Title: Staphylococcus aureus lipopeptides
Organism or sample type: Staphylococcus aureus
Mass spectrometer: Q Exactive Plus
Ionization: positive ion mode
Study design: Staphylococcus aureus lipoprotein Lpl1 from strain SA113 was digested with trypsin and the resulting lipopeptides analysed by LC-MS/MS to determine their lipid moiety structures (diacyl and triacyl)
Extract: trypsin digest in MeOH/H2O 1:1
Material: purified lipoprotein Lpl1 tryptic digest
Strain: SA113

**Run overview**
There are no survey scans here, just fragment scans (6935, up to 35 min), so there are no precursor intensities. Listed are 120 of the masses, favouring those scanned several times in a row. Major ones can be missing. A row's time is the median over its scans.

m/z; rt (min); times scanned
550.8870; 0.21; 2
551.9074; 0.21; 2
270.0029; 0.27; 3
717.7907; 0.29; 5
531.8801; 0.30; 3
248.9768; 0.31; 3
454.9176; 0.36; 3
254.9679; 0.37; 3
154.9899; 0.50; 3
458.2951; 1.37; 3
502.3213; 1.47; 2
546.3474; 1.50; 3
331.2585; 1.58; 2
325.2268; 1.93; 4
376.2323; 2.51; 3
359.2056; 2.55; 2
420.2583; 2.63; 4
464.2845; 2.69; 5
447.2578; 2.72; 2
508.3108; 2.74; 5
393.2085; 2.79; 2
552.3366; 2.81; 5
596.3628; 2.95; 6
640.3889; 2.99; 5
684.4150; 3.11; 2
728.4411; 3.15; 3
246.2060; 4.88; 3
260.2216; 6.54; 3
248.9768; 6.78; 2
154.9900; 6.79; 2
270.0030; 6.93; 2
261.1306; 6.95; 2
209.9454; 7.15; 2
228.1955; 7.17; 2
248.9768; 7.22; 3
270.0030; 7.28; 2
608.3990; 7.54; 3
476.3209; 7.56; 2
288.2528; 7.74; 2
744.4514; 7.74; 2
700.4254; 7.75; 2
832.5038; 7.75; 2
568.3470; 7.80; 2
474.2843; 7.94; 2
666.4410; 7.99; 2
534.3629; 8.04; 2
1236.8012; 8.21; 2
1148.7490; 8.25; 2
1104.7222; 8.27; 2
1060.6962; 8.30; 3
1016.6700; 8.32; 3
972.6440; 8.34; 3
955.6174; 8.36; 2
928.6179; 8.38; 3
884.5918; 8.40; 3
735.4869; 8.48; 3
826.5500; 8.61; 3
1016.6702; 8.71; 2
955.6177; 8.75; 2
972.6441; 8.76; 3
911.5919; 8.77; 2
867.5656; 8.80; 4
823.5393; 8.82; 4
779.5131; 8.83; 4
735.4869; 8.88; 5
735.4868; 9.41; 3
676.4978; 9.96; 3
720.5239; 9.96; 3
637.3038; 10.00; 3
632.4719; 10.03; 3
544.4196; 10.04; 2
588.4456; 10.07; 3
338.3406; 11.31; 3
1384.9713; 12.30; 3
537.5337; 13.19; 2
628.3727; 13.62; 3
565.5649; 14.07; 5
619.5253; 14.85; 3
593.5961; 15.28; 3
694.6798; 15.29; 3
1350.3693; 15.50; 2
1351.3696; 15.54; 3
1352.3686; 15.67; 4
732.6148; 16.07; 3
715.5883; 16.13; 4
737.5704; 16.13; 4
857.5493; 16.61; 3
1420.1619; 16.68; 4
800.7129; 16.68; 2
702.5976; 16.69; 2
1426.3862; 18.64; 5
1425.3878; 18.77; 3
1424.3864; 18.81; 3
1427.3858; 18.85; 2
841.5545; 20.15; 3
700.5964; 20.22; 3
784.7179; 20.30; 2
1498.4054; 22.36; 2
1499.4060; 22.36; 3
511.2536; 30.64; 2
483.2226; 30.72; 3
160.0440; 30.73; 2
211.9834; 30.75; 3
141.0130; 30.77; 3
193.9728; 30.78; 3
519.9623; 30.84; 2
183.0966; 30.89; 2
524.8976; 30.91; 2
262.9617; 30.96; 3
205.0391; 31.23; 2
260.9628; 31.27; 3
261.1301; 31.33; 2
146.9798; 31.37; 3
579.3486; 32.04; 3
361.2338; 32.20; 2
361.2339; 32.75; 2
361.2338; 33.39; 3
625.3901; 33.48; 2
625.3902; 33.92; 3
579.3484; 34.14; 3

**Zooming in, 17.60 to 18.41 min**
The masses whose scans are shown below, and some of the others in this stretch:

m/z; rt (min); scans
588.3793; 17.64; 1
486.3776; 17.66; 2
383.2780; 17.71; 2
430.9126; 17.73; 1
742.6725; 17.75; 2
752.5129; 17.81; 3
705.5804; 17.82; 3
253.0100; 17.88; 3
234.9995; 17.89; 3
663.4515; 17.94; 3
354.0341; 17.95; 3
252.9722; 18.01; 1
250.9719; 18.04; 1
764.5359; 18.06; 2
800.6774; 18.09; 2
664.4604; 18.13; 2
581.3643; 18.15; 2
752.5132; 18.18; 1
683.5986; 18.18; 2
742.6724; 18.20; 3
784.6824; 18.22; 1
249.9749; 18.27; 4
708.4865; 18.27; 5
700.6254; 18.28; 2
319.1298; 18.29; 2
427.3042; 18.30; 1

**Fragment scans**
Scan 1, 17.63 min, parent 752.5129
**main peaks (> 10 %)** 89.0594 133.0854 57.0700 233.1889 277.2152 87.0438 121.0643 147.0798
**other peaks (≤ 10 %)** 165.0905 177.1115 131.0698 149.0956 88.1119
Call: [M+NH4]+ of C38H70O13, probably CC(C)(C)CC(C)(C)c1ccc(OCCOCCOCCOCCOCCOCCOCCOCCOCCOCCOCCOCCO)cc1. Likely class: Benzene and substituted derivatives.
Chance of each structure for C38H70O13 [M+NH4]+: 75% CC(C)(C)CC(C)(C)c1ccc(OCCOCCOCCOCCOCCOCCOCCOCCOCCOCCOCCOCCO)cc1 | 4% CCCCCCCCc1ccc(OCCOCCOCCOCCOCCOCCOCCOCCOCCOCCOCCOCCO)cc1 | 21% not listed
Peak formulas, by exact mass: 57.0700 C4H9+ (*C(C)(C)C) | 87.0438 C4H7O2+ | 89.0594 C4H9O2+ (*CCOCCO) | 121.0643 C8H9O+ | 131.0698 C6H11O3+ | 133.0854 C6H13O3+ (*CCOCCOCCO) | 147.0798 C10H11O+ | 149.0956 C10H13O+ | 165.0905 C10H13O2+ | 177.1115 C8H17O4+ (*CCOCCOCCOCCO) | 233.1889 C16H25O+ (*CCOc1ccc(C(C)(C)CC(C)(C)C)cc1) | 277.2152 C18H29O2+ (*CCOCCOc1ccc(C(C)(C)CC(C)(C)C)cc1)

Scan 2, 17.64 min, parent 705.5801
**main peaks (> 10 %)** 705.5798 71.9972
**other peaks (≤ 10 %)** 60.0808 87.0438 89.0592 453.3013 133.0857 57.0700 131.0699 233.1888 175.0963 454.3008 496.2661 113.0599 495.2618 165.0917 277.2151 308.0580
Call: Fragments with one fitting formula: 133.0857 C6H13O3+, 131.0699 C6H11O3+, 89.0592 C4H9O2+, 87.0438 C4H7O2+, 60.0808 C3H10N+, 57.0700 C4H9+. Commonly read as 133.0857 (polyethylene glycol unit), 89.0592 (polyethylene glycol unit), though other structures fit.

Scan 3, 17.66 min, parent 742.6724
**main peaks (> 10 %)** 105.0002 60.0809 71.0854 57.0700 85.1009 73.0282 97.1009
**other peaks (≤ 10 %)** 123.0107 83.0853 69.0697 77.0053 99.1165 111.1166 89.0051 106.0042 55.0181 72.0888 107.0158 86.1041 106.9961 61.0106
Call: Fragments with one fitting formula: 99.1165 C7H15+, 97.1009 C7H13+, 85.1009 C6H13+, 83.0853 C6H11+, 73.0282 C3H5O2+, 71.0854 C5H11+, 69.0697 C5H9+, 60.0809 C3H10N+, 57.0700 C4H9+.

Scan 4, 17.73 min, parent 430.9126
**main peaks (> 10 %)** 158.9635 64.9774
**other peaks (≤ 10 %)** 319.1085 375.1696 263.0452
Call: Reads as salt cluster ion.

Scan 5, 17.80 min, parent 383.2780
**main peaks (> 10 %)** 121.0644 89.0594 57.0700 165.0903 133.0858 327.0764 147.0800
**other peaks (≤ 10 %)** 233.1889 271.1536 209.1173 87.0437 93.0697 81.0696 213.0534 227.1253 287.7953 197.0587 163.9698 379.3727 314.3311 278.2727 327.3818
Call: [M+H]+ of C22H38O5, probably Triton X-45(n=4), CC(C)(C)CC(C)(C)c1ccc(OCCOCCOCCOCCO)cc1. Likely class: Benzene and substituted derivatives.
Chance of each structure for C22H38O5 [M+H]+: 75% Triton X-45(n=4), CC(C)(C)CC(C)(C)c1ccc(OCCOCCOCCOCCO)cc1 | 25% not listed
Peak formulas, by exact mass: 57.0700 C4H9+ (*C(C)(C)C) | 81.0696 C6H9+ | 87.0437 C4H7O2+ | 93.0697 C7H9+ | 121.0644 C8H9O+ | 147.0800 C10H11O+ | 165.0903 C10H13O2+ | 209.1173 C12H17O3+ | 233.1889 C16H25O+ (*CCOc1ccc(C(C)(C)CC(C)(C)C)cc1) | 271.1536 C14H23O5+ (*c1ccc(OCCOCCOCCOCCO)cc1)

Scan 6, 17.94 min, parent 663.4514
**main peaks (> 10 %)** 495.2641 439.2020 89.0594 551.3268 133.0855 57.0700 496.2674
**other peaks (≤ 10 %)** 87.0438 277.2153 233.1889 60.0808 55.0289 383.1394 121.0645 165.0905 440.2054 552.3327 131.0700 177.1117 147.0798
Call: [M+H]+ of C42H63O4P, probably Tris(2,4-di-tert-butylphenyl)phosphate, CC(C)(C)c1ccc(OP(=O)(Oc2ccc(C(C)(C)C)cc2C(C)(C)C)Oc2ccc(C(C)(C)C)cc2C(C)(C)C)c(C(C)(C)C)c1. Likely class: Organic phosphoric acids and derivatives.
Chance of each structure for C42H63O4P [M+H]+: 71% Tris(2,4-di-tert-butylphenyl)phosphate, CC(C)(C)c1ccc(OP(=O)(Oc2ccc(C(C)(C)C)cc2C(C)(C)C)Oc2ccc(C(C)(C)C)cc2C(C)(C)C)c(C(C)(C)C)c1 | 5% tris(3,5-ditert-butylphenyl) phosphate, CC(C)(C)c1cc(OP(=O)(Oc2cc(C(C)(C)C)cc(C(C)(C)C)c2)Oc2cc(C(C)(C)C)cc(C(C)(C)C)c2)cc(C(C)(C)C)c1 | 5% tris(2,5-ditert-butylphenyl) phosphate, CC(C)(C)c1ccc(C(C)(C)C)c(OP(=O)(Oc2cc(C(C)(C)C)ccc2C(C)(C)C)Oc2cc(C(C)(C)C)ccc2C(C)(C)C)c1 | 3% tris(3,4-ditert-butylphenyl) phosphate, CC(C)(C)c1ccc(OP(=O)(Oc2ccc(C(C)(C)C)c(C(C)(C)C)c2)Oc2ccc(C(C)(C)C)c(C(C)(C)C)c2)cc1C(C)(C)C | 16% not listed
Peak formulas, by exact mass: 57.0700 C4H9+ (*C(C)(C)C) | 121.0645 C8H9O+ | 233.1889 C16H25O+ | 383.1394 C22H24O4P+ | 439.2020 C26H32O4P+ | 495.2641 C30H40O4P+ | 551.3268 C34H48O4P+

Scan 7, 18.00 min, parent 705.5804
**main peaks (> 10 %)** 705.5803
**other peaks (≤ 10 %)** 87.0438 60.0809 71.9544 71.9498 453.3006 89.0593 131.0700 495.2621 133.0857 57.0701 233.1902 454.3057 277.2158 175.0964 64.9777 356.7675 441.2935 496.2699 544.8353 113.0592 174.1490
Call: Fragments with one fitting formula: 133.0857 C6H13O3+, 131.0700 C6H11O3+, 113.0592 C6H9O2+, 89.0593 C4H9O2+, 87.0438 C4H7O2+, 60.0809 C3H10N+, 57.0701 C4H9+. Commonly read as 133.0857 (polyethylene glycol unit), 89.0593 (polyethylene glycol unit), though other structures fit.

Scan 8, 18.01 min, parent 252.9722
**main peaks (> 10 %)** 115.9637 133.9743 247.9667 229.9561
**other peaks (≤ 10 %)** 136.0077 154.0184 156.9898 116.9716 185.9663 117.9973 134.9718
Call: Reads as inorganic or metal-containing ion.

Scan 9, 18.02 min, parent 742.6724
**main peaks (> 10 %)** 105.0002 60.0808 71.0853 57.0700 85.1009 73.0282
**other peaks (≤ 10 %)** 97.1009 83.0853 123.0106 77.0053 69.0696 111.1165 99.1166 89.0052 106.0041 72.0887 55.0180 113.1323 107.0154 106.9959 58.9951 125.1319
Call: Fragments with one fitting formula: 111.1165 C8H15+, 97.1009 C7H13+, 85.1009 C6H13+, 83.0853 C6H11+, 73.0282 C3H5O2+, 71.0853 C5H11+, 69.0696 C5H9+, 60.0808 C3H10N+, 57.0700 C4H9+.

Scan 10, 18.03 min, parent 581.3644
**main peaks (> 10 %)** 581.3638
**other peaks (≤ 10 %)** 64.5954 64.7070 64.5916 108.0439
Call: Composition C30H54NaO9+; not identified further. Another ion of the same compound would help confirm this.

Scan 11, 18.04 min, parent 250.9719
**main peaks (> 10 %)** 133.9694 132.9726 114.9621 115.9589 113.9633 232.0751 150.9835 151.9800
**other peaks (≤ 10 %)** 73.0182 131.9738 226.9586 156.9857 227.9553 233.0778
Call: Reads as inorganic or metal-containing ion.

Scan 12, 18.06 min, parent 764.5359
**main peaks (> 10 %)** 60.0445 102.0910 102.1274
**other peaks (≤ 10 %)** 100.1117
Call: Fragments with one fitting formula: 102.1274 C6H16N+, 102.0910 C5H12NO+, 100.1117 C6H14N+, 60.0445 C2H6NO+.

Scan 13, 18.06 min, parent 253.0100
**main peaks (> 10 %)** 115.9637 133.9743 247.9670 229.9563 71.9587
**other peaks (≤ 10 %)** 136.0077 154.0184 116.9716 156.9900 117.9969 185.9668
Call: Reads as inorganic or metal-containing ion.

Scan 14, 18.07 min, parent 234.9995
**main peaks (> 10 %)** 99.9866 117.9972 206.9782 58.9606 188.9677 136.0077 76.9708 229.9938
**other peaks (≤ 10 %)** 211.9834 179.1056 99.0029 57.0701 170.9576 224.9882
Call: Reads as inorganic or metal-containing ion.

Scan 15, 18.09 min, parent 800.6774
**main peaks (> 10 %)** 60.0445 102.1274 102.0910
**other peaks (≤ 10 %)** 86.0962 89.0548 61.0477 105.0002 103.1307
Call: Fragments with one fitting formula: 102.1274 C6H16N+, 102.0910 C5H12NO+, 86.0962 C5H12N+, 60.0445 C2H6NO+.

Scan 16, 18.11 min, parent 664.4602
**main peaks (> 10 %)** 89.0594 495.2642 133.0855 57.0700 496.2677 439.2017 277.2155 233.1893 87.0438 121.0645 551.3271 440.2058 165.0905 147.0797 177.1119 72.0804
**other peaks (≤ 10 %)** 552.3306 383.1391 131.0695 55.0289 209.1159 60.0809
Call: Ion formula probably C34H66NO11+.
Peak formulas, by exact mass: 57.0700 C4H9+ | 87.0438 C4H7O2+ | 89.0594 C4H9O2+ | 121.0645 C8H9O+ | 131.0695 C6H11O3+ | 133.0855 C6H13O3+ | 147.0797 C10H11O+ | 165.0905 C10H13O2+ | 177.1119 C8H17O4+ | 209.1159 C12H17O3+ | 233.1893 C16H25O+ | 277.2155 C18H29O2+

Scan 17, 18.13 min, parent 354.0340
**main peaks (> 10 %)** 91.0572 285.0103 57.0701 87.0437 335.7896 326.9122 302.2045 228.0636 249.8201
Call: Fragments with one fitting formula: 87.0437 C4H7O2+, 57.0701 C4H9+.

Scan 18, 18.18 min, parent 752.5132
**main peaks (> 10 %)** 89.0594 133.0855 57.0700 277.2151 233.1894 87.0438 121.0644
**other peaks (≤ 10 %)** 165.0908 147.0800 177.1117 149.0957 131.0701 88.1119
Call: [M+NH4]+ of C38H70O13, probably CC(C)(C)CC(C)(C)c1ccc(OCCOCCOCCOCCOCCOCCOCCOCCOCCOCCOCCOCCO)cc1. Likely class: Benzene and substituted derivatives.
Chance of each structure for C38H70O13 [M+NH4]+: 75% CC(C)(C)CC(C)(C)c1ccc(OCCOCCOCCOCCOCCOCCOCCOCCOCCOCCOCCOCCO)cc1 | 4% CCCCCCCCc1ccc(OCCOCCOCCOCCOCCOCCOCCOCCOCCOCCOCCOCCO)cc1 | 21% not listed
Peak formulas, by exact mass: 57.0700 C4H9+ (*C(C)(C)C) | 87.0438 C4H7O2+ | 89.0594 C4H9O2+ (*CCOCCO) | 121.0644 C8H9O+ | 133.0855 C6H13O3+ (*CCOCCOCCO) | 147.0800 C10H11O+ | 149.0957 C10H13O+ | 165.0908 C10H13O2+ | 177.1117 C8H17O4+ (*CCOCCOCCOCCO) | 233.1894 C16H25O+ (*CCOc1ccc(C(C)(C)CC(C)(C)C)cc1) | 277.2151 C18H29O2+ (*CCOCCOc1ccc(C(C)(C)CC(C)(C)C)cc1)

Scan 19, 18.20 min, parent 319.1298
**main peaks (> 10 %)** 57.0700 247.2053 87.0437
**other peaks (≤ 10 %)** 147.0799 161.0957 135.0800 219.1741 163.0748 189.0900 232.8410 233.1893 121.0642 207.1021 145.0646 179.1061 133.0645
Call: Fragments with one fitting formula: 135.0800 C9H11O+, 87.0437 C4H7O2+, 57.0700 C4H9+. Formula candidates: C14H24O6P+, score 0.46.

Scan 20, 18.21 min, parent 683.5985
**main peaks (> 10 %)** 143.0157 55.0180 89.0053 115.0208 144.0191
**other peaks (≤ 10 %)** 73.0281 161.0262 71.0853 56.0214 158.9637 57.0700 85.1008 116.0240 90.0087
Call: Fragments with one fitting formula: 73.0281 C3H5O2+, 55.0180 C3H3O+. Formula candidates: C42H83O4S+, score 0.14.

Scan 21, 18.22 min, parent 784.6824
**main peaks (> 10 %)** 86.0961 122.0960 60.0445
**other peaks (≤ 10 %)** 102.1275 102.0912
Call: Fragments with one fitting formula: 122.0960 C8H12N+, 102.1275 C6H16N+, 86.0961 C5H12N+, 60.0445 C2H6NO+. Commonly read as 86.0961 (leucine or isoleucine immonium), though other structures fit.

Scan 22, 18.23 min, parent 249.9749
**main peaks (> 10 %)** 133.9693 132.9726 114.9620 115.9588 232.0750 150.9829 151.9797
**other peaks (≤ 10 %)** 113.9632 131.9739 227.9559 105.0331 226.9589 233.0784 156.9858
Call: Reads as inorganic or metal-containing ion.

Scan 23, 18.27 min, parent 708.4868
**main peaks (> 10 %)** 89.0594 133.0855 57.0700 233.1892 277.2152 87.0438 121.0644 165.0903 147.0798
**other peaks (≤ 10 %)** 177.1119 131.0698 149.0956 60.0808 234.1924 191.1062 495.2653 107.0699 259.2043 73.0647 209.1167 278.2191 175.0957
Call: [M+NH4]+ of C36H66O12, probably Octoxynol-11, CC(C)(C)CC(C)(C)c1ccc(OCCOCCOCCOCCOCCOCCOCCOCCOCCOCCOCCO)cc1. Likely class: Benzene and substituted derivatives.
Chance of each structure for C36H66O12 [M+NH4]+: 76% Octoxynol-11, CC(C)(C)CC(C)(C)c1ccc(OCCOCCOCCOCCOCCOCCOCCOCCOCCOCCOCCO)cc1 | 3% CCCCCCCCc1ccc(OCCOCCOCCOCCOCCOCCOCCOCCOCCOCCOCCO)cc1 | 21% not listed
Peak formulas, by exact mass: 57.0700 C4H9+ (*C(C)(C)C) | 87.0438 C4H7O2+ | 89.0594 C4H9O2+ (*CCOCCO) | 121.0644 C8H9O+ | 131.0698 C6H11O3+ | 133.0855 C6H13O3+ (*CCOCCOCCO) | 147.0798 C10H11O+ | 165.0903 C10H13O2+ | 177.1119 C8H17O4+ (*CCOCCOCCOCCO) | 233.1892 C16H25O+ (*CCOc1ccc(C(C)(C)CC(C)(C)C)cc1) | 277.2152 C18H29O2+ (*CCOCCOc1ccc(C(C)(C)CC(C)(C)C)cc1)

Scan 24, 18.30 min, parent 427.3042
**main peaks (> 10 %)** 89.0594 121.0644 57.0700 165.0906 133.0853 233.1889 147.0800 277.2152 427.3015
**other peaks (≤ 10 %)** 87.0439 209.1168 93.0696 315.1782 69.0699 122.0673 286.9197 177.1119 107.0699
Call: Tentatively CC(C)(C)CC(C)(C)c1ccc(OCCOCCOCCOCCOCCO)cc1 or a related isomer (C24H42O6, [M+H]+). Likely class: Benzene and substituted derivatives.
Chance of each structure for C24H42O6 [M+H]+: 40% CC(C)(C)CC(C)(C)c1ccc(OCCOCCOCCOCCOCCO)cc1 | 60% not listed
Peak formulas, by exact mass: 57.0700 C4H9+ | 87.0439 C4H7O2+ | 93.0696 C7H9+ | 121.0644 C8H9O+ | 147.0800 C10H11O+ | 165.0906 C10H13O2+ | 209.1168 C12H17O3+ | 233.1889 C16H25O+ | 277.2152 C18H29O2+ | 427.3015 precursor

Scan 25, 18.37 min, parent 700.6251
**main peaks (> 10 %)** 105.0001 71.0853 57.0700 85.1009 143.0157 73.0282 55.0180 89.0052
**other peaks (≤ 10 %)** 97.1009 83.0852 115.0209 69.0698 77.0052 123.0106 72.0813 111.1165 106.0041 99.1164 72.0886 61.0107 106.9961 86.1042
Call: Ion formula probably C42H86NO4S+.
Chance of each structure for C42H82O4S [M+NH4]+: 22% octadecyl 3-(3-octadecoxy-3-oxopropyl)sulfanylpropanoate, CCCCCCCCCCCCCCCCCCOC(=O)CCSCCC(=O)OCCCCCCCCCCCCCCCCCC | 7% CC(C)CCCCCCCCCCCCCCCOC(=O)CCSCCC(=O)OCCCCCCCCCCCCCCCC(C)C | 5% CCCCCCCCC(CCCCCCCC)COC(=O)CCSCCC(=O)OCC(CCCCCCCC)CCCCCCCC | 3% CCCCCCCCCCC(CCCCCCCC)COC(=O)CCSCCC(=O)OCC(CCCCCC)CCCCCCCC | 63% not listed
Peak formulas, by exact mass: 55.0180 C3H3O+ | 57.0700 C4H9+ | 69.0698 C5H9+ | 71.0853 C5H11+ | 73.0282 C3H5O2+ | 77.0052 C2H5OS+ | 83.0852 C6H11+ | 85.1009 C6H13+ | 89.0052 C3H5OS+ | 97.1009 C7H13+ | 105.0001 C3H5O2S+ | 111.1165 C8H15+ | 115.0209 C5H7OS+ | 123.0106 C3H7O3S+ | 143.0157 C6H7O2S+

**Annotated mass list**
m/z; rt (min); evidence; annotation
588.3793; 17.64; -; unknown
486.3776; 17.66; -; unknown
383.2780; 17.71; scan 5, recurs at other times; likely Triton X-45(n=4), C22H38O5 [M+H]+, usually a lab contaminant (perhaps background, or a peak's tail)
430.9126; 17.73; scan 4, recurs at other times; probably a salt cluster ion (perhaps background, or a peak's tail)
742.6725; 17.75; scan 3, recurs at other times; unknown (perhaps background, or a peak's tail)
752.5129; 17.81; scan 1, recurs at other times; likely CC(C)(C)CC(C)(C)c1ccc(OCCOCCOCCOCCOCCOCCOCCOCCOCCOCCOCCOCCO)cc1, C38H70O13 [M+NH4]+, usually a lab contaminant (perhaps background, or a peak's tail)
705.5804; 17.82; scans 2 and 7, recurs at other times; unknown (perhaps background, or a peak's tail)
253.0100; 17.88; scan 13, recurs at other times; probably an inorganic or metal-containing ion (perhaps background, or a peak's tail)
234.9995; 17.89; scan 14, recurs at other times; probably an inorganic or metal-containing ion (perhaps background, or a peak's tail)
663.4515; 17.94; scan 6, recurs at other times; likely Tris(2,4-di-tert-butylphenyl)phosphate, C42H63O4P [M+H]+, usually a lab contaminant (perhaps background, or a peak's tail)
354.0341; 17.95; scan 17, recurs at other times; unknown (perhaps background, or a peak's tail)
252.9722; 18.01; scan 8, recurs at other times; probably an inorganic or metal-containing ion (perhaps background, or a peak's tail)
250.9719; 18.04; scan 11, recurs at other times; probably an inorganic or metal-containing ion (perhaps background, or a peak's tail)
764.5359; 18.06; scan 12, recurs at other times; unknown (perhaps background, or a peak's tail)
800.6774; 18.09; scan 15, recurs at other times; unknown (perhaps background, or a peak's tail)
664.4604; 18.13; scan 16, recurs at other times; tentatively C34H66NO11+ (perhaps background, or a peak's tail)
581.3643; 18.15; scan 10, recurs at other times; probably C30H54NaO9+ (perhaps background, or a peak's tail)
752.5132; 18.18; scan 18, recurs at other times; likely CC(C)(C)CC(C)(C)c1ccc(OCCOCCOCCOCCOCCOCCOCCOCCOCCOCCOCCOCCO)cc1, C38H70O13 [M+NH4]+, usually a lab contaminant (perhaps background, or a peak's tail)
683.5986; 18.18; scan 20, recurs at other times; unknown (perhaps background, or a peak's tail)
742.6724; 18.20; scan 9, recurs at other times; unknown (perhaps background, or a peak's tail)
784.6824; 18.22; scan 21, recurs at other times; unknown (perhaps background, or a peak's tail)
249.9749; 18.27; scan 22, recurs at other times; probably an inorganic or metal-containing ion (perhaps background, or a peak's tail)
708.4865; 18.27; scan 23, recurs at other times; likely Octoxynol-11, C36H66O12 [M+NH4]+, usually a lab contaminant (perhaps background, or a peak's tail)
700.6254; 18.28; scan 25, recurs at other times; tentatively C42H86NO4S+ (perhaps background, or a peak's tail)
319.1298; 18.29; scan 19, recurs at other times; unknown (perhaps background, or a peak's tail)
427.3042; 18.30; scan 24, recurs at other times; tentatively CC(C)(C)CC(C)(C)c1ccc(OCCOCCOCCOCCOCCO)cc1 or an isomer, C24H42O6 [M+H]+, usually a lab contaminant (perhaps background, or a peak's tail)